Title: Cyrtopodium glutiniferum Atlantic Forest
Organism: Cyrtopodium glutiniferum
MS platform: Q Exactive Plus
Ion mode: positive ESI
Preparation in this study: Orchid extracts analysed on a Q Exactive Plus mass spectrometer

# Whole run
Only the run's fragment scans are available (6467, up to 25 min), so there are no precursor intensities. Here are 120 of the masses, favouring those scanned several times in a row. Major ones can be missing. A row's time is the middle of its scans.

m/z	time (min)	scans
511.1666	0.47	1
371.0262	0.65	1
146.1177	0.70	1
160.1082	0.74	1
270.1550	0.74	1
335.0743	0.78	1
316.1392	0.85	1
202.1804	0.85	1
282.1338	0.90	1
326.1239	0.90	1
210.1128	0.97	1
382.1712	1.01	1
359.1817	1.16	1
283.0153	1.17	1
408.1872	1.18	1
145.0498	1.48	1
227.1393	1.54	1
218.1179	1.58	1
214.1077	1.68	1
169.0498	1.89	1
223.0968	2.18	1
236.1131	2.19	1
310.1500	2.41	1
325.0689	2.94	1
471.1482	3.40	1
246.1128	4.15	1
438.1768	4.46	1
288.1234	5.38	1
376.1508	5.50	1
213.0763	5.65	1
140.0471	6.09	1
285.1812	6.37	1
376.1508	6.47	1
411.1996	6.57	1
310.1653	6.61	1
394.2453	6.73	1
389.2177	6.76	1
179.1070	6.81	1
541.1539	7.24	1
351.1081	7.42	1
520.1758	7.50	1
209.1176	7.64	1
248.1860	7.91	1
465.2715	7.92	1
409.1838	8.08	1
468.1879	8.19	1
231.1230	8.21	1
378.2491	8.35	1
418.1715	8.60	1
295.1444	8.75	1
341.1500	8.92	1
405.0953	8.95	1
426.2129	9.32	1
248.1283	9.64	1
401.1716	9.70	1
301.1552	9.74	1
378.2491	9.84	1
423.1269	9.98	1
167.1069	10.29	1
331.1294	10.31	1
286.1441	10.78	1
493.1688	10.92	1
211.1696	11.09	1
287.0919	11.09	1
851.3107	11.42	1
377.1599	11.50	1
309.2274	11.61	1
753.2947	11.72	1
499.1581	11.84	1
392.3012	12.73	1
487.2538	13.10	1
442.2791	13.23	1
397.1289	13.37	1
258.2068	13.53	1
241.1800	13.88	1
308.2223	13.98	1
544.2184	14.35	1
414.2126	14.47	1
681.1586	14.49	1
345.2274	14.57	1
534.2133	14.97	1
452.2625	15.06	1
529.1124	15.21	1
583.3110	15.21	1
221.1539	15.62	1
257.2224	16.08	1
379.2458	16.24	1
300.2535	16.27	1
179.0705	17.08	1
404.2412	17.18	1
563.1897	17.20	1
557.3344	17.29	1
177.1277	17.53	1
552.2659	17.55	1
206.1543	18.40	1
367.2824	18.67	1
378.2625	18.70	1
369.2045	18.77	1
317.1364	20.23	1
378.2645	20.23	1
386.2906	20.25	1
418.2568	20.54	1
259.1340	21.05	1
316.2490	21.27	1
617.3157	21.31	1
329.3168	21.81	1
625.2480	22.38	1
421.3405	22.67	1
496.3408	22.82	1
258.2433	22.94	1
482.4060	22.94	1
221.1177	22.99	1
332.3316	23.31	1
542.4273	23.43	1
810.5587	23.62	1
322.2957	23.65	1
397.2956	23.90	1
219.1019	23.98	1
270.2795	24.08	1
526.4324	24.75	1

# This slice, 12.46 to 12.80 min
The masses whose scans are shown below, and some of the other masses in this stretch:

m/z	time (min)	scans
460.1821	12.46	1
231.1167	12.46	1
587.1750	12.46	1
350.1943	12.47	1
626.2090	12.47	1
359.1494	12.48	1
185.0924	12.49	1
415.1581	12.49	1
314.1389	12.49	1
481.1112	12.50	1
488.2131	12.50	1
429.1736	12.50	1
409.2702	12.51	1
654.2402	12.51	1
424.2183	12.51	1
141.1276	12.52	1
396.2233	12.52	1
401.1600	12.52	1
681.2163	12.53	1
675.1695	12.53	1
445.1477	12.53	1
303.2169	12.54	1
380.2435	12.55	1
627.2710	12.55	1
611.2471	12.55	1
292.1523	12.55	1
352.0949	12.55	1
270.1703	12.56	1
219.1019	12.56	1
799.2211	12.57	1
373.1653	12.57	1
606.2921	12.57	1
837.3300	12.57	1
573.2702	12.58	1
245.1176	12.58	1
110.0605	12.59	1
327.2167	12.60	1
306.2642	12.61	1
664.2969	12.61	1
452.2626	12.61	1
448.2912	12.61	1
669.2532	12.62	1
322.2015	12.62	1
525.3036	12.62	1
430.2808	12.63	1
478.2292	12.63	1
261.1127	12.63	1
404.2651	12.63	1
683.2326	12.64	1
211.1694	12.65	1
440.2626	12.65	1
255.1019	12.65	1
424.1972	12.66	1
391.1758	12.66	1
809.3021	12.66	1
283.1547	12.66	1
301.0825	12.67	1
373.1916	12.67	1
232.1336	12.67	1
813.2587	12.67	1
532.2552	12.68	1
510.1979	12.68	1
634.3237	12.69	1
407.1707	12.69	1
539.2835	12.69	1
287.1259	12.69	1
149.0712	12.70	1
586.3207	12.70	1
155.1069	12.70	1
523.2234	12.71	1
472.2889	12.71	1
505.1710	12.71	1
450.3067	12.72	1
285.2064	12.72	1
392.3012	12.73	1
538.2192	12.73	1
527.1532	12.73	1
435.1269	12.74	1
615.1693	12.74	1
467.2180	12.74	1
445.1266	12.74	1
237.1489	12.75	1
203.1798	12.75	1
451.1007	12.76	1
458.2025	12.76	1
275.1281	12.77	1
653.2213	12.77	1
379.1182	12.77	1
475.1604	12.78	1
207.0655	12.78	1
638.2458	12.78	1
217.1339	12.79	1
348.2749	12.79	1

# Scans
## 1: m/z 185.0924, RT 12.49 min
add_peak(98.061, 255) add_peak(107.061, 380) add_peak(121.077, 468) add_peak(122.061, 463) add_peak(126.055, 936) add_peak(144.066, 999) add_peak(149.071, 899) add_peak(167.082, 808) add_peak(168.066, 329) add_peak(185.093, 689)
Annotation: Ion formula C8H13N2O3+; adduct and structure open. Estimated probability 0.99.
Annotated peaks:
- 185.093 C8H13N2O3+ precursor
- 168.066 C8H10NO3+
- 167.082 C8H11N2O2+
- 149.071 C8H9N2O+
- 144.066 C6H10NO3+
- 126.055 C6H8NO2+
- 122.061 C7H8NO+
- 121.077 C7H9N2+
- 107.061 C6H7N2+
- 98.061 C5H8NO+

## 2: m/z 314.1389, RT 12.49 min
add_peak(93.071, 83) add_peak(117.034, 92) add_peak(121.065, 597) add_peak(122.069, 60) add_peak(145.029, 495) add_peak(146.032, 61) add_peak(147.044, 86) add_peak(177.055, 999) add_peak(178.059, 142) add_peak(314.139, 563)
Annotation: Putatively feruloyltyramine (C18H19NO4, [M+H]+): COc1cc(C=CC(=O)NCCc2ccc(O)cc2)ccc1O. Class: Benzenoids > Phenols.
Annotated peaks:
- 314.139 C18H20NO4+ precursor
- 177.055 C10H9O3+ feruloyl acylium
- 145.029 C9H5O2+
- 121.065 C8H9O+ (*CCc1ccc(O)cc1)
- 117.034 C8H5O+
- 93.071 C7H9+

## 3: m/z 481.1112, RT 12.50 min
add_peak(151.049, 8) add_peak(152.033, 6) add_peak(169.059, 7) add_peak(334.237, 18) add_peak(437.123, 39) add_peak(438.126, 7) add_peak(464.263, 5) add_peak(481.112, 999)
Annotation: Ion C20H26KO11+, likely [M+K]+ of C20H26O11; structure open. This ion alone may not settle the call. Estimated probability 0.91.
Annotated peaks:
- 481.112 C20H26KO11+ precursor
- 437.123 C19H26KO9+

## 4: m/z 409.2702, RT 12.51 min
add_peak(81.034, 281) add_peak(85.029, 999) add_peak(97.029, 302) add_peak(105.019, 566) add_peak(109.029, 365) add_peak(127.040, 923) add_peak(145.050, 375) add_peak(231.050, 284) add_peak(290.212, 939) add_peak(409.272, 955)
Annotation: Ion C22H37N2O5+, likely [M+H]+ of C22H36N2O5; structure open. Estimated probability 0.91.
Annotated peaks:
- 409.272 C22H37N2O5+ precursor
- 290.212 C18H28NO2+
- 145.050 C6H9O4+
- 127.040 C6H7O3+
- 109.029 C6H5O2+
- 105.019 C3H5O4+
- 97.029 C5H5O2+
- 85.029 C4H5O2+
- 81.034 C5H5O+

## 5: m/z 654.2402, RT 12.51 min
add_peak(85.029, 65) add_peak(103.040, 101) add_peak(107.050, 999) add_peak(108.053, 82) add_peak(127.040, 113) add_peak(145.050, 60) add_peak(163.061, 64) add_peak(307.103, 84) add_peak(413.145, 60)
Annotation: Ion C30H40NO15+, likely [M+NH4]+ of C30H36O15; structure open. Estimated probability 0.96.
Annotated peaks:
- 413.145 C19H25O10+
- 307.103 C12H19O9+
- 163.061 C6H11O5+
- 145.050 C6H9O4+
- 127.040 C6H7O3+
- 107.050 C7H7O+
- 103.040 C4H7O3+
- 85.029 C4H5O2+

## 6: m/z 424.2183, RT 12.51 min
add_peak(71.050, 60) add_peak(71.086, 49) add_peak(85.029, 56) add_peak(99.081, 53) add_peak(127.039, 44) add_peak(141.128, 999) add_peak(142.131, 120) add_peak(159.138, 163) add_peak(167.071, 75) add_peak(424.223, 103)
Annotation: Ion C18H34NO10+, likely [M+NH4]+ of C18H30O10; structure open. Estimated probability 0.94.
Annotated peaks:
- 424.223 C18H34NO10+ precursor
- 167.071 C9H11O3+
- 159.138 C9H19O2+
- 141.128 C9H17O+
- 127.039 C6H7O3+
- 99.081 C6H11O+
- 85.029 C4H5O2+
- 71.086 C5H11+
- 71.050 C4H7O+

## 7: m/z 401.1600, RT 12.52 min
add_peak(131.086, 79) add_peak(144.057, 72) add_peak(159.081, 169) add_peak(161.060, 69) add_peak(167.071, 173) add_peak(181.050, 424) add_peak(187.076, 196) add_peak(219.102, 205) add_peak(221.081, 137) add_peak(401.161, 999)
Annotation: Ion C22H25O7+, likely [M+H]+ of C22H24O7; structure open. Estimated probability 0.81.
Annotated peaks:
- 401.161 C22H25O7+ precursor
- 221.081 C12H13O4+
- 219.102 C13H15O3+
- 187.076 C12H11O2+
- 181.050 C9H9O4+
- 167.071 C9H11O3+
- 161.060 C10H9O2+
- 159.081 C11H11O+
- 144.057 C10H8O+•
- 131.086 C10H11+

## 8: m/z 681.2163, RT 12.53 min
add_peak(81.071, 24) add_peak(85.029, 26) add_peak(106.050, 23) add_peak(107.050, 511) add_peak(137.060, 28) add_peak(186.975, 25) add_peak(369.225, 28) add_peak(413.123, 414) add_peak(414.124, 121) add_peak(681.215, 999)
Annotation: Ion C33H38NaO14+, likely [M+Na]+ of C33H38O14; structure open. Estimated probability 0.96.
Annotated peaks:
- 681.215 C33H38NaO14+ precursor
- 413.123 C20H22NaO8+
- 137.060 C8H9O2+
- 107.050 C7H7O+
- 85.029 C4H5O2+
- 81.071 C6H9+

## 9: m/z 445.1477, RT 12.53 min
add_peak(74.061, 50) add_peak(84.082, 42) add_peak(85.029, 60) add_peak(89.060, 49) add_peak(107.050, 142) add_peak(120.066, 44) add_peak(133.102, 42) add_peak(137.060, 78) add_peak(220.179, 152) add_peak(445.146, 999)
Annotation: Comes out with scan 6, and the two masses fit one molecule, C18H30O10, as [M+NH4]+ there and [M+K]+ here. From this scan alone: Fragments with one fitting formula: 133.102 C10H13+, 120.066 C4H10NO3+, 107.050 C7H7O+, 89.060 C4H9O2+, 85.029 C4H5O2+, 84.082 C5H10N+, 74.061 C3H8NO+. No formula scored well. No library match.

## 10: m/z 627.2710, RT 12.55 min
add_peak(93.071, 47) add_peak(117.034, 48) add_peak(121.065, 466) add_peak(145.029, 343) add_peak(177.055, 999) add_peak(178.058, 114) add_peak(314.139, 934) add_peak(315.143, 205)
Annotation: Appears at about the same time as scan 2, and the two masses fit one molecule, C18H19NO4, as [M+H]+ there and [2M+H]+ here. The ion is then C36H39N2O8+.
Annotated peaks:
- 314.139 C18H20NO4+
- 177.055 C10H9O3+
- 145.029 C9H5O2+
- 121.065 C8H9O+
- 117.034 C8H5O+
- 93.071 C7H9+

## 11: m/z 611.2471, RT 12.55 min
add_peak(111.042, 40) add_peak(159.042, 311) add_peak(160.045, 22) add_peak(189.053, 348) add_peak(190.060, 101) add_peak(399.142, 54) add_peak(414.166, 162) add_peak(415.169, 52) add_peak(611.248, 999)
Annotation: [M+Na]+ of C31H40O11; a weak lead is COc1cc(CC(CO)C(CO)Cc2cc(OC)c(O)c(OC)c2)ccc1OC(CO)C(O)c1ccc(O)c(CO)c1 or something close to it. Estimated probability 0.50.
Annotated peaks:
- 611.248 C31H40NaO11+ precursor
- 414.166 C21H27NaO7+•
- 399.142 C20H24NaO7+
- 189.053 C9H10NaO3+
- 159.042 C8H8NaO2+
- 111.042 C4H8NaO2+

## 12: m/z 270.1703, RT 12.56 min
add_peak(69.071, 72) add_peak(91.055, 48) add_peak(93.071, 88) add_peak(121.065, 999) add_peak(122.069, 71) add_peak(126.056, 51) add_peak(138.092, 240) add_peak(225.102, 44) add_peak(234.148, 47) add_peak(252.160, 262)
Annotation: Ion C14H24NO4+, likely [M+H]+ of C14H23NO4; structure open. Estimated probability 0.87.
Annotated peaks:
- 252.160 C14H22NO3+
- 138.092 C8H12NO+
- 126.056 C6H8NO2+
- 121.065 C8H9O+
- 93.071 C7H9+
- 91.055 C7H7+
- 69.071 C5H9+

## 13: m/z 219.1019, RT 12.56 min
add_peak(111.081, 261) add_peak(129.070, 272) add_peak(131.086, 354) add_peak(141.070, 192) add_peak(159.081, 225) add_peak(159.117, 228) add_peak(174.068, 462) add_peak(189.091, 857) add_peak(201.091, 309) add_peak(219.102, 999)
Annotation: Ion formula C13H15O3+; adduct and structure open. Estimated probability 1.00.
Annotated peaks:
- 219.102 C13H15O3+ precursor
- 201.091 C13H13O2+
- 189.091 C12H13O2+
- 174.068 C11H10O2+•
- 159.081 C11H11O+
- 141.070 C11H9+
- 131.086 C10H11+
- 129.070 C10H9+
- 111.081 C7H11O+

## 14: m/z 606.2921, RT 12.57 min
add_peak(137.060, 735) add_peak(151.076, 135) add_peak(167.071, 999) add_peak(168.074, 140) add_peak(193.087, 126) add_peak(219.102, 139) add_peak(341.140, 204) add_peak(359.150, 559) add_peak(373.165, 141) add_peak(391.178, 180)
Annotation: Appears at about the same time as scan 11, and together they fit one molecule, C31H40O11, as [M+Na]+ there and [M+NH4]+ here. That would make the ion C31H44NO11+.
Annotated peaks:
- 391.178 C21H27O7+
- 359.150 C20H23O6+
- 341.140 C20H21O5+
- 219.102 C13H15O3+
- 193.087 C11H13O3+
- 167.071 C9H11O3+
- 151.076 C9H11O2+
- 137.060 C8H9O2+

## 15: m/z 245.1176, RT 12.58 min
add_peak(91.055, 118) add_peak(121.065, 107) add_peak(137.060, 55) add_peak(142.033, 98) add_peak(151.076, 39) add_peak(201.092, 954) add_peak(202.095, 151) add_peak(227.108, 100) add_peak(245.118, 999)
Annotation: Ion formula C15H17O3+; adduct and structure open. Estimated probability 0.99.
Annotated peaks:
- 245.118 C15H17O3+ precursor
- 227.108 C15H15O2+
- 201.092 C13H13O2+
- 151.076 C9H11O2+
- 137.060 C8H9O2+
- 121.065 C8H9O+
- 91.055 C7H7+

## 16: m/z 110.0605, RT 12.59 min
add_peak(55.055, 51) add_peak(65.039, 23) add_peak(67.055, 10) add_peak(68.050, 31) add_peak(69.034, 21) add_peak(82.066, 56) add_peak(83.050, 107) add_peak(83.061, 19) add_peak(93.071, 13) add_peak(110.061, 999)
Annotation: Ion formula C6H8NO+; adduct and structure open. Estimated probability 0.95.
Annotated peaks:
- 110.061 C6H8NO+ precursor
- 83.050 C5H7O+
- 82.066 C5H8N+
- 69.034 C4H5O+
- 68.050 C4H6N+
- 67.055 C5H7+
- 65.039 C5H5+
- 55.055 C4H7+

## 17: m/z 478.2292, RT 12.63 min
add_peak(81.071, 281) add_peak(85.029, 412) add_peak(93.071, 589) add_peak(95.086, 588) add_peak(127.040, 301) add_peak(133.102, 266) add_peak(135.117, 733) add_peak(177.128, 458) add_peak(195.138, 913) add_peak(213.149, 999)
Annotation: Ion C21H36NO11+, likely [M+NH4]+ of C21H32O11; structure open. Estimated probability 0.97.
Annotated peaks:
- 213.149 C12H21O3+
- 195.138 C12H19O2+
- 177.128 C12H17O+
- 135.117 C10H15+
- 133.102 C10H13+
- 127.040 C6H7O3+
- 95.086 C7H11+
- 93.071 C7H9+
- 85.029 C4H5O2+
- 81.071 C6H9+

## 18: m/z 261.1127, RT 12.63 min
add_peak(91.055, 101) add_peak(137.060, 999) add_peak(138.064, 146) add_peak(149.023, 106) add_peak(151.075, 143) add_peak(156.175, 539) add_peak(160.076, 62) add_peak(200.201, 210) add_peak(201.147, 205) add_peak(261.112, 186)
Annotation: Ion C15H17O4+, likely [M+H]+ of C15H16O4; structure open. Estimated probability 0.81.
Annotated peaks:
- 261.112 C15H17O4+ precursor
- 151.075 C9H11O2+
- 149.023 C8H5O3+
- 137.060 C8H9O2+
- 91.055 C7H7+

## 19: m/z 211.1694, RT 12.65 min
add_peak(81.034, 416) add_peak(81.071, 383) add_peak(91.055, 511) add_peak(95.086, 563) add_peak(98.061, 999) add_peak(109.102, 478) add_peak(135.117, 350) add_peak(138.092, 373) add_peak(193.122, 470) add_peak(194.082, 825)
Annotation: Ion C13H23O2+, likely [M+H]+ of C13H22O2; structure open. Estimated probability 0.93.
Annotated peaks:
- 135.117 C10H15+
- 109.102 C8H13+
- 95.086 C7H11+
- 91.055 C7H7+
- 81.071 C6H9+
- 81.034 C5H5O+

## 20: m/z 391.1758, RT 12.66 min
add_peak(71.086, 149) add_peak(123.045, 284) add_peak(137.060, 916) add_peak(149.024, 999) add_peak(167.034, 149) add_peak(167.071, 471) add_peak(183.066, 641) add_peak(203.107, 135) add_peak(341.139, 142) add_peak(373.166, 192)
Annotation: Ion formula C21H27O7+; adduct and structure open. Estimated probability 1.00.
Annotated peaks:
- 373.166 C21H25O6+
- 203.107 C13H15O2+
- 183.066 C9H11O4+
- 167.071 C9H11O3+
- 167.034 C8H7O4+
- 149.024 C8H5O3+
- 137.060 C8H9O2+
- 123.045 C7H7O2+
- 71.086 C5H11+

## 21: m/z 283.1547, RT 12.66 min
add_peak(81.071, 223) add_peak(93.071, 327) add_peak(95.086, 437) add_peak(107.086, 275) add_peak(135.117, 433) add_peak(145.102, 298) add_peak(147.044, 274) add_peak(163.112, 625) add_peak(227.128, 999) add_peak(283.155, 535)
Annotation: Ion C15H23O5+, likely [M+H]+ of C15H22O5; structure open. Estimated probability 0.79.
Annotated peaks:
- 283.155 C15H23O5+ precursor
- 227.128 C12H19O4+
- 163.112 C11H15O+
- 147.044 C9H7O2+
- 145.102 C11H13+
- 135.117 C10H15+
- 107.086 C8H11+
- 95.086 C7H11+
- 93.071 C7H9+
- 81.071 C6H9+

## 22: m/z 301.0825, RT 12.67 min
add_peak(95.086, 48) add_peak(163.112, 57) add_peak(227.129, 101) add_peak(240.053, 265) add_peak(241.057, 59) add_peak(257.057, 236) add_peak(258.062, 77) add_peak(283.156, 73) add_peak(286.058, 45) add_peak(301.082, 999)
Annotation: Ion C15H13N2O5+, likely [M+H]+ of C15H12N2O5; structure open.

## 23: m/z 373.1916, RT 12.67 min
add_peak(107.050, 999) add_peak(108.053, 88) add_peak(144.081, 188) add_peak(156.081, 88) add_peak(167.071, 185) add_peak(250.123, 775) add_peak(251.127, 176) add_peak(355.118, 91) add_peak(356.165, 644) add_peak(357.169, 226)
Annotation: Losses from the precursor: NH3 to 356.165. Fragments with one fitting formula: 156.081 C11H10N+, 144.081 C10H10N+, 107.050 C7H7O+. Formula candidates: C16H29N4O4S+ 0.15. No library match.

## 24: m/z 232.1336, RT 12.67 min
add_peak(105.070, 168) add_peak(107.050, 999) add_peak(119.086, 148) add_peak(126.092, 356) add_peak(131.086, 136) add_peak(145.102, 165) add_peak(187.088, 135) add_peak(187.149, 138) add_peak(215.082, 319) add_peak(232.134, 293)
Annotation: Ion C14H18NO2+, likely [M+H]+ of C14H17NO2; structure open. Estimated probability 0.82.
Annotated peaks:
- 232.134 C14H18NO2+ precursor
- 145.102 C11H13+
- 131.086 C10H11+
- 126.092 C7H12NO+
- 119.086 C9H11+
- 107.050 C7H7O+
- 105.070 C8H9+

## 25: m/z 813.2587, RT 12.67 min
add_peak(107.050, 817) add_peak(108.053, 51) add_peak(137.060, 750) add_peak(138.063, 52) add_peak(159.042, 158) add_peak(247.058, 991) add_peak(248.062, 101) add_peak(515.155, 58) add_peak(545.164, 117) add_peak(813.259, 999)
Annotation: Ion C38H46NaO18+, likely [M+Na]+ of C38H46O18; structure open. Estimated probability 0.90.
Annotated peaks:
- 813.259 C38H46NaO18+ precursor
- 515.155 C24H28NaO11+
- 247.058 C11H12NaO5+
- 159.042 C8H8NaO2+
- 137.060 C8H9O2+
- 107.050 C7H7O+

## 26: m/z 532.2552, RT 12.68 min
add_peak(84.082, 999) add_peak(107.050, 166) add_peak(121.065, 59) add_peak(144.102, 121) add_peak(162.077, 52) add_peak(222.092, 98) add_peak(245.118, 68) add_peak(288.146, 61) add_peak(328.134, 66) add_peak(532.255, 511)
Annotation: Fragments with one fitting formula: 162.077 C6H12NO4+, 144.102 C7H14NO2+, 121.065 C8H9O+, 107.050 C7H7O+, 84.082 C5H10N+. No formula scored well. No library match.

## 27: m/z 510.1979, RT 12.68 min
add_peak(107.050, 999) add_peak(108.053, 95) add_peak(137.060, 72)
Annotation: Best ion formula, uncertain: C24H32NO11+. Estimated probability 0.61.
Annotated peaks:
- 137.060 C8H9O2+
- 107.050 C7H7O+

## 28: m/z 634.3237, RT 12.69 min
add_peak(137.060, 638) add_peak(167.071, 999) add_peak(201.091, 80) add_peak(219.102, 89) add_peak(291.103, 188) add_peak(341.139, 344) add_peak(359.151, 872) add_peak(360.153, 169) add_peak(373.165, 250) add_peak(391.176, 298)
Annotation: No formula scored well. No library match.

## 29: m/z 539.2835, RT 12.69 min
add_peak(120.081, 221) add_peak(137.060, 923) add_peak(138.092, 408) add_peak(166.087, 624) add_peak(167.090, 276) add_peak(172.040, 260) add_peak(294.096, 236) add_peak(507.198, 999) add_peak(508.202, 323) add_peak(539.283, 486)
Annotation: Fragments with one fitting formula: 166.087 C9H12NO2+, 138.092 C8H12NO+, 137.060 C8H9O2+, 120.081 C8H10N+. No formula scored well. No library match.

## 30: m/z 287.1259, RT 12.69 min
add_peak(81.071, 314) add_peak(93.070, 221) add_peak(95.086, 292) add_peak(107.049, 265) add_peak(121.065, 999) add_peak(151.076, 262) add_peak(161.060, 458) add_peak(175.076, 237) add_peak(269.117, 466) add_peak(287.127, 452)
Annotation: Ion C15H20NaO4+, likely [M+Na]+ of C15H20O4; structure open. Estimated probability 0.86.
Annotated peaks:
- 287.127 C15H20NaO4+ precursor
- 269.117 C15H18NaO3+
- 175.076 C11H11O2+
- 161.060 C10H9O2+
- 151.076 C9H11O2+
- 121.065 C8H9O+
- 107.049 C7H7O+
- 95.086 C7H11+
- 93.070 C7H9+
- 81.071 C6H9+

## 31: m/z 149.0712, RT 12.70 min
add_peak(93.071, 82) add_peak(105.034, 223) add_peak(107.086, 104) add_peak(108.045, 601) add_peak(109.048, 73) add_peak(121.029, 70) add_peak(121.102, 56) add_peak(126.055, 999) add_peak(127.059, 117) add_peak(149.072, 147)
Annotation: Best ion formula, uncertain: C8H9N2O+.

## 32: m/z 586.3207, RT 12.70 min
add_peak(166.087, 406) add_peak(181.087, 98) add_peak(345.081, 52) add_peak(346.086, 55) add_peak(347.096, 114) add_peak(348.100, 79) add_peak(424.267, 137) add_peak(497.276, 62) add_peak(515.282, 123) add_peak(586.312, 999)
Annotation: No formula scored well. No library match.

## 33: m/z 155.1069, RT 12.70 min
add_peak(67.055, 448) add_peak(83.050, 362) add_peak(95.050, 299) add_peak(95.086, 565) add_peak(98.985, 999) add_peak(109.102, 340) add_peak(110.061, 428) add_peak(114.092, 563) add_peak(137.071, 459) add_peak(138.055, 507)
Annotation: Ion C9H15O2+, likely [M+H]+ of C9H14O2; structure open.

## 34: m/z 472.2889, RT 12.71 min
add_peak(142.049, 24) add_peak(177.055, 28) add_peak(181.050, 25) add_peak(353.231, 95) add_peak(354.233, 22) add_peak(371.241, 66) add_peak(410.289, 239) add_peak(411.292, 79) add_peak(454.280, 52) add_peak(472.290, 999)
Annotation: Ion C22H43NNaO8+, likely [M+Na]+ of C22H43NO8; structure open. Estimated probability 0.84.
Annotated peaks:
- 472.290 C22H43NNaO8+ precursor
- 454.280 C22H41NNaO7+
- 410.289 C21H41NNaO5+
- 353.231 C18H34NaO5+
- 181.050 C9H9O4+
- 177.055 C10H9O3+
- 142.049 C4H9NNaO3+

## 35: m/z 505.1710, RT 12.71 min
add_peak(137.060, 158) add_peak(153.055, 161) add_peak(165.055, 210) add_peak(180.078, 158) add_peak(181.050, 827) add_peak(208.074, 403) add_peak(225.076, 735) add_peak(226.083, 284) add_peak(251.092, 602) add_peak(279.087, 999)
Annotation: Best ion formula, uncertain: C25H29O11+. Estimated probability 0.82.
Annotated peaks:
- 279.087 C14H15O6+
- 251.092 C13H15O5+
- 225.076 C11H13O5+
- 208.074 C11H12O4+•
- 181.050 C9H9O4+
- 180.078 C10H12O3+•
- 165.055 C9H9O3+
- 153.055 C8H9O3+
- 137.060 C8H9O2+

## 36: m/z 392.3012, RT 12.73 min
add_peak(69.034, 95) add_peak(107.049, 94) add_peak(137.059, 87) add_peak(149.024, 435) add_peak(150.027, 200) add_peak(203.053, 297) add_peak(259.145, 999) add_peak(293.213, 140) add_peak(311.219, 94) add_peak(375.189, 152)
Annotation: Fragments with one fitting formula: 69.034 C4H5O+. No formula scored well. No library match.

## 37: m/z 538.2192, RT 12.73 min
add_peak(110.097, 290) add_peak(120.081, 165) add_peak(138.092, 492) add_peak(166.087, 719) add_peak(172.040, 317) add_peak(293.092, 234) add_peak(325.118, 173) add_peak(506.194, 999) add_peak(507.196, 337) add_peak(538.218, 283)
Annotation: Ion C28H32N3O8+, likely [M+H]+ of C28H31N3O8; structure open. Estimated probability 0.92.
Annotated peaks:
- 538.218 C28H32N3O8+ precursor
- 506.194 C27H28N3O7+
- 293.092 C14H15NO6+•
- 172.040 C10H6NO2+
- 166.087 C9H12NO2+
- 138.092 C8H12NO+
- 120.081 C8H10N+
- 110.097 C7H12N+

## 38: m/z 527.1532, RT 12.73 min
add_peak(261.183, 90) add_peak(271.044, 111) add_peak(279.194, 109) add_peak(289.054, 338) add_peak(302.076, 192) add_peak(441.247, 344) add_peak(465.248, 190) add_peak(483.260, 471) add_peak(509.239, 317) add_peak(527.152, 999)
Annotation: No formula scored well. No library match.

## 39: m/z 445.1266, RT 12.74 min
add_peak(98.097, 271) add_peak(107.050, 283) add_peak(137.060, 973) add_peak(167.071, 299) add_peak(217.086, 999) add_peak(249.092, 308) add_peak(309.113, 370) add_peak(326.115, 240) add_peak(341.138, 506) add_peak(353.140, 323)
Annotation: Fragments with one fitting formula: 107.050 C7H7O+, 98.097 C6H12N+. No formula scored well. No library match.

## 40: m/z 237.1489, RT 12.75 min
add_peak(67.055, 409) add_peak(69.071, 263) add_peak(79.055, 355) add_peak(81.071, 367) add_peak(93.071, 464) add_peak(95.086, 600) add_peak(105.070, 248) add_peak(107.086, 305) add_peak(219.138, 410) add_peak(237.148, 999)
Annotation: Fragments with one fitting formula: 107.086 C8H11+, 105.070 C8H9+, 95.086 C7H11+, 93.071 C7H9+, 81.071 C6H9+, 79.055 C6H7+. No formula scored well. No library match.

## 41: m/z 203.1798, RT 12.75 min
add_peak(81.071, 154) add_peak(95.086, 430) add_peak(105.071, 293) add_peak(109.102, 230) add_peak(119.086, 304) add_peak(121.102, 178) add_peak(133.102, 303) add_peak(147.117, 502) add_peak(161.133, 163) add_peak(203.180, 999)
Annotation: Ion formula C15H23+; adduct and structure open. Estimated probability 1.00.
Annotated peaks:
- 203.180 C15H23+ precursor
- 161.133 C12H17+
- 147.117 C11H15+
- 133.102 C10H13+
- 121.102 C9H13+
- 119.086 C9H11+
- 109.102 C8H13+
- 105.071 C8H9+
- 95.086 C7H11+
- 81.071 C6H9+

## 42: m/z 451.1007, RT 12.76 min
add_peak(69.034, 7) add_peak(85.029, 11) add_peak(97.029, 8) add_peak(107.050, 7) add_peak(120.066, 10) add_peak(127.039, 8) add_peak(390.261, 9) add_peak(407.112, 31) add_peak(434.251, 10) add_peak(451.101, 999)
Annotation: Best ion formula, uncertain: C22H20NaO9+. A better scan would help confirm this. Estimated probability 0.71.
Annotated peaks:
- 451.101 C22H20NaO9+ precursor
- 407.112 C21H20NaO7+
- 127.039 C6H7O3+
- 107.050 C7H7O+
- 97.029 C5H5O2+
- 85.029 C4H5O2+
- 69.034 C4H5O+

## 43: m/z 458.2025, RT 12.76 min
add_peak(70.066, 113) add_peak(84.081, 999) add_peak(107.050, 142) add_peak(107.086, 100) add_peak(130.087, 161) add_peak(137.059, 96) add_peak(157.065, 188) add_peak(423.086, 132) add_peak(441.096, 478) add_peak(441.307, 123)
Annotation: Fragments with one fitting formula: 157.065 C11H9O+, 130.087 C6H12NO2+, 107.086 C8H11+, 107.050 C7H7O+, 84.081 C5H10N+, 70.066 C4H8N+. No formula scored well. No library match.

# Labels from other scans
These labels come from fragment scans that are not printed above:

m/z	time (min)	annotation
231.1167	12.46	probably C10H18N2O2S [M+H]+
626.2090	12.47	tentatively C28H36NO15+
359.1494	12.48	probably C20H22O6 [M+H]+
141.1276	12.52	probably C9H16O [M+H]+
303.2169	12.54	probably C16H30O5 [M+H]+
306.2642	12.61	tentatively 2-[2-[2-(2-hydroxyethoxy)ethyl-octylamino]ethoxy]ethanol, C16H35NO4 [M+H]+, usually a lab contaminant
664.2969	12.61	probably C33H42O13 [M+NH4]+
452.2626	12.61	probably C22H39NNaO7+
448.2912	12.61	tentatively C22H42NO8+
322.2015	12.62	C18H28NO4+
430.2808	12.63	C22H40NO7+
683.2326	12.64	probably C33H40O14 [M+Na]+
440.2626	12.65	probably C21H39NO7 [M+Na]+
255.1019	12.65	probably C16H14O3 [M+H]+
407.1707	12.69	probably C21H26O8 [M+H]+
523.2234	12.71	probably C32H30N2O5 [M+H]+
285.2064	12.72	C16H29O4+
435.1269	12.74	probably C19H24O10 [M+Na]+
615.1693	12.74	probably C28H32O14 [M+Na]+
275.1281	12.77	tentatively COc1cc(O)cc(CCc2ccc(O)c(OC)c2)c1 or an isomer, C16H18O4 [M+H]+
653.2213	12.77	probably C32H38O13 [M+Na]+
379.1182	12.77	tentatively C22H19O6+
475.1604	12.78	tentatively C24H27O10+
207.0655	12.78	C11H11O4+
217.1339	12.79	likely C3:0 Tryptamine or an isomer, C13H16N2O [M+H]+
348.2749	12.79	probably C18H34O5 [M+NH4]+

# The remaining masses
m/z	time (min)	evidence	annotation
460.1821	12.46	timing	probably [M+NH4]+ of the molecule that gives 481.1112 (C20H26O11)
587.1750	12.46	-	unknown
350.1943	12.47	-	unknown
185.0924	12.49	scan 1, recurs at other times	C8H13N2O3+ (perhaps background, or a peak's tail)
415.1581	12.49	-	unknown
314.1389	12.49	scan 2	putatively feruloyltyramine, C18H19NO4 [M+H]+
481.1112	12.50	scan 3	probably C20H26O11 [M+K]+
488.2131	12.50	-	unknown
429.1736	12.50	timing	probably [M+Na]+ of the molecule that gives 424.2183 (C18H30O10)
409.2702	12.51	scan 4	probably C22H36N2O5 [M+H]+
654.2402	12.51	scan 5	probably C30H36O15 [M+NH4]+
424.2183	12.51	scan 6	probably C18H30O10 [M+NH4]+
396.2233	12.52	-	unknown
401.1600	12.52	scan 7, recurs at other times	probably C22H24O7 [M+H]+ (perhaps background, or a peak's tail)
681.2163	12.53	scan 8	probably C33H38O14 [M+Na]+
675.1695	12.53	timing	probably [M+K]+ of the molecule that gives 654.2402 (C30H36O15)
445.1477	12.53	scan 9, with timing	probably [M+K]+ of the molecule that gives 424.2183 (C18H30O10)
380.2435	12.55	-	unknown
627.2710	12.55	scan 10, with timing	probably [2M+H]+ of the molecule that gives 314.1389 (putatively feruloyltyramine)
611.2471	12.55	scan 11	tentatively COc1cc(CC(CO)C(CO)Cc2cc(OC)c(O)c(OC)c2)ccc1OC(CO)C(O)c1ccc(O)c(CO)c1 or an isomer, C31H40O11 [M+Na]+
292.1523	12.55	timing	probably [M+Na]+ of the molecule that gives 270.1703 (C14H23NO4)
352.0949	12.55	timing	probably [M+K]+ of the molecule that gives 314.1389 (putatively feruloyltyramine)
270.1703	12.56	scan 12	probably C14H23NO4 [M+H]+
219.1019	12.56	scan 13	C13H15O3+
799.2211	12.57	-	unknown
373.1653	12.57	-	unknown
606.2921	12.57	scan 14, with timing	probably [M+NH4]+ of the molecule that gives 611.2471 (C31H40O11)
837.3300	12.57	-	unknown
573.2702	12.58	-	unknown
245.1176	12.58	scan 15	C15H17O3+
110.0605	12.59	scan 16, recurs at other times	C6H8NO+ (perhaps background, or a peak's tail)
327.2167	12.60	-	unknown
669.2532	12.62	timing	probably [M+Na]+ of the molecule that gives 664.2969 (C33H42O13)
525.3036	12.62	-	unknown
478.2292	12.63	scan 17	probably C21H32O11 [M+NH4]+
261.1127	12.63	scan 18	probably C15H16O4 [M+H]+
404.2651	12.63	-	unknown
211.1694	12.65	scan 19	probably C13H22O2 [M+H]+
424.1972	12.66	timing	probably [M+NH4]+ of the molecule that gives 407.1707 (C21H26O8)
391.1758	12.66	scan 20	C21H27O7+
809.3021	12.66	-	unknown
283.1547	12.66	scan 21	probably C15H22O5 [M+H]+
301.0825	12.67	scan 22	probably C15H12N2O5 [M+H]+
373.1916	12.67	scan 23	unknown
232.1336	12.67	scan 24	probably C14H17NO2 [M+H]+
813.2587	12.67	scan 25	probably C38H46O18 [M+Na]+
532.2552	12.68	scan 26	unknown
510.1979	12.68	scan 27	tentatively C24H32NO11+
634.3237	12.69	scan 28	unknown
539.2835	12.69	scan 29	unknown
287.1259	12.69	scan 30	probably C15H20O4 [M+Na]+
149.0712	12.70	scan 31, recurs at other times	tentatively C8H9N2O+ (perhaps background, or a peak's tail)
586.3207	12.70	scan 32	unknown
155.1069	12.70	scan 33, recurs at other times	probably C9H14O2 [M+H]+ (perhaps background, or a peak's tail)
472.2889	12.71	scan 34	probably C22H43NO8 [M+Na]+
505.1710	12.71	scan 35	tentatively C25H29O11+
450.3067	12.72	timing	probably [M+H]+ of the molecule that gives 472.2889 (C22H43NO8)
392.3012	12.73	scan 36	unknown
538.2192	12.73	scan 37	probably C28H31N3O8 [M+H]+
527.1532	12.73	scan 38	unknown
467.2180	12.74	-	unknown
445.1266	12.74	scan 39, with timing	probably [M+K]+ of the molecule that gives 407.1707 (C21H26O8)
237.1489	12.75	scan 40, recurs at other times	unknown (perhaps background, or a peak's tail)
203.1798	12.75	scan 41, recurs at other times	C15H23+ (perhaps background, or a peak's tail)
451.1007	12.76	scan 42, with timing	tentatively C22H20NaO9+, though it may just be [M+K]+ of the molecule that gives 435.1269 (C19H24O10)
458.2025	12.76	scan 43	unknown
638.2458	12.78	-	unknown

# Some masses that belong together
- At 12.49 min, 3 masses probably come from one molecule, putatively feruloyltyramine (C18H19NO4): 314.1389 [M+H]+, 352.0949 [M+K]+ and 627.2710 [2M+H]+.
- At 12.50 min, 2 masses probably come from one molecule, C20H26O11: 481.1112 [M+K]+ and 460.1821 [M+NH4]+.
- At 12.51 min, 2 masses probably come from one molecule, C30H36O15: 654.2402 [M+NH4]+ and 675.1695 [M+K]+.
- At 12.51 min, 3 masses probably come from one molecule, C18H30O10: 424.2183 [M+NH4]+, 429.1736 [M+Na]+ and 445.1477 [M+K]+.
- At 12.55 min, 2 masses probably come from one molecule, tentatively COc1cc(CC(CO)C(CO)Cc2cc(OC)c(O)c(OC)c2)ccc1OC(CO)C(O)c1ccc(O)c(CO)c1 or an isomer (C31H40O11): 611.2471 [M+Na]+ and 606.2921 [M+NH4]+.
- At 12.56 min, 2 masses probably come from one molecule, C14H23NO4: 270.1703 [M+H]+ and 292.1523 [M+Na]+.
- At 12.61 min, 2 masses probably come from one molecule, C33H42O13: 664.2969 [M+NH4]+ and 669.2532 [M+Na]+.
- At 12.69 min, 3 masses probably come from one molecule, C21H26O8: 407.1707 [M+H]+, 424.1972 [M+NH4]+ and 445.1266 [M+K]+.
- At 12.71 min, 2 masses probably come from one molecule, C22H43NO8: 472.2889 [M+Na]+ and 450.3067 [M+H]+.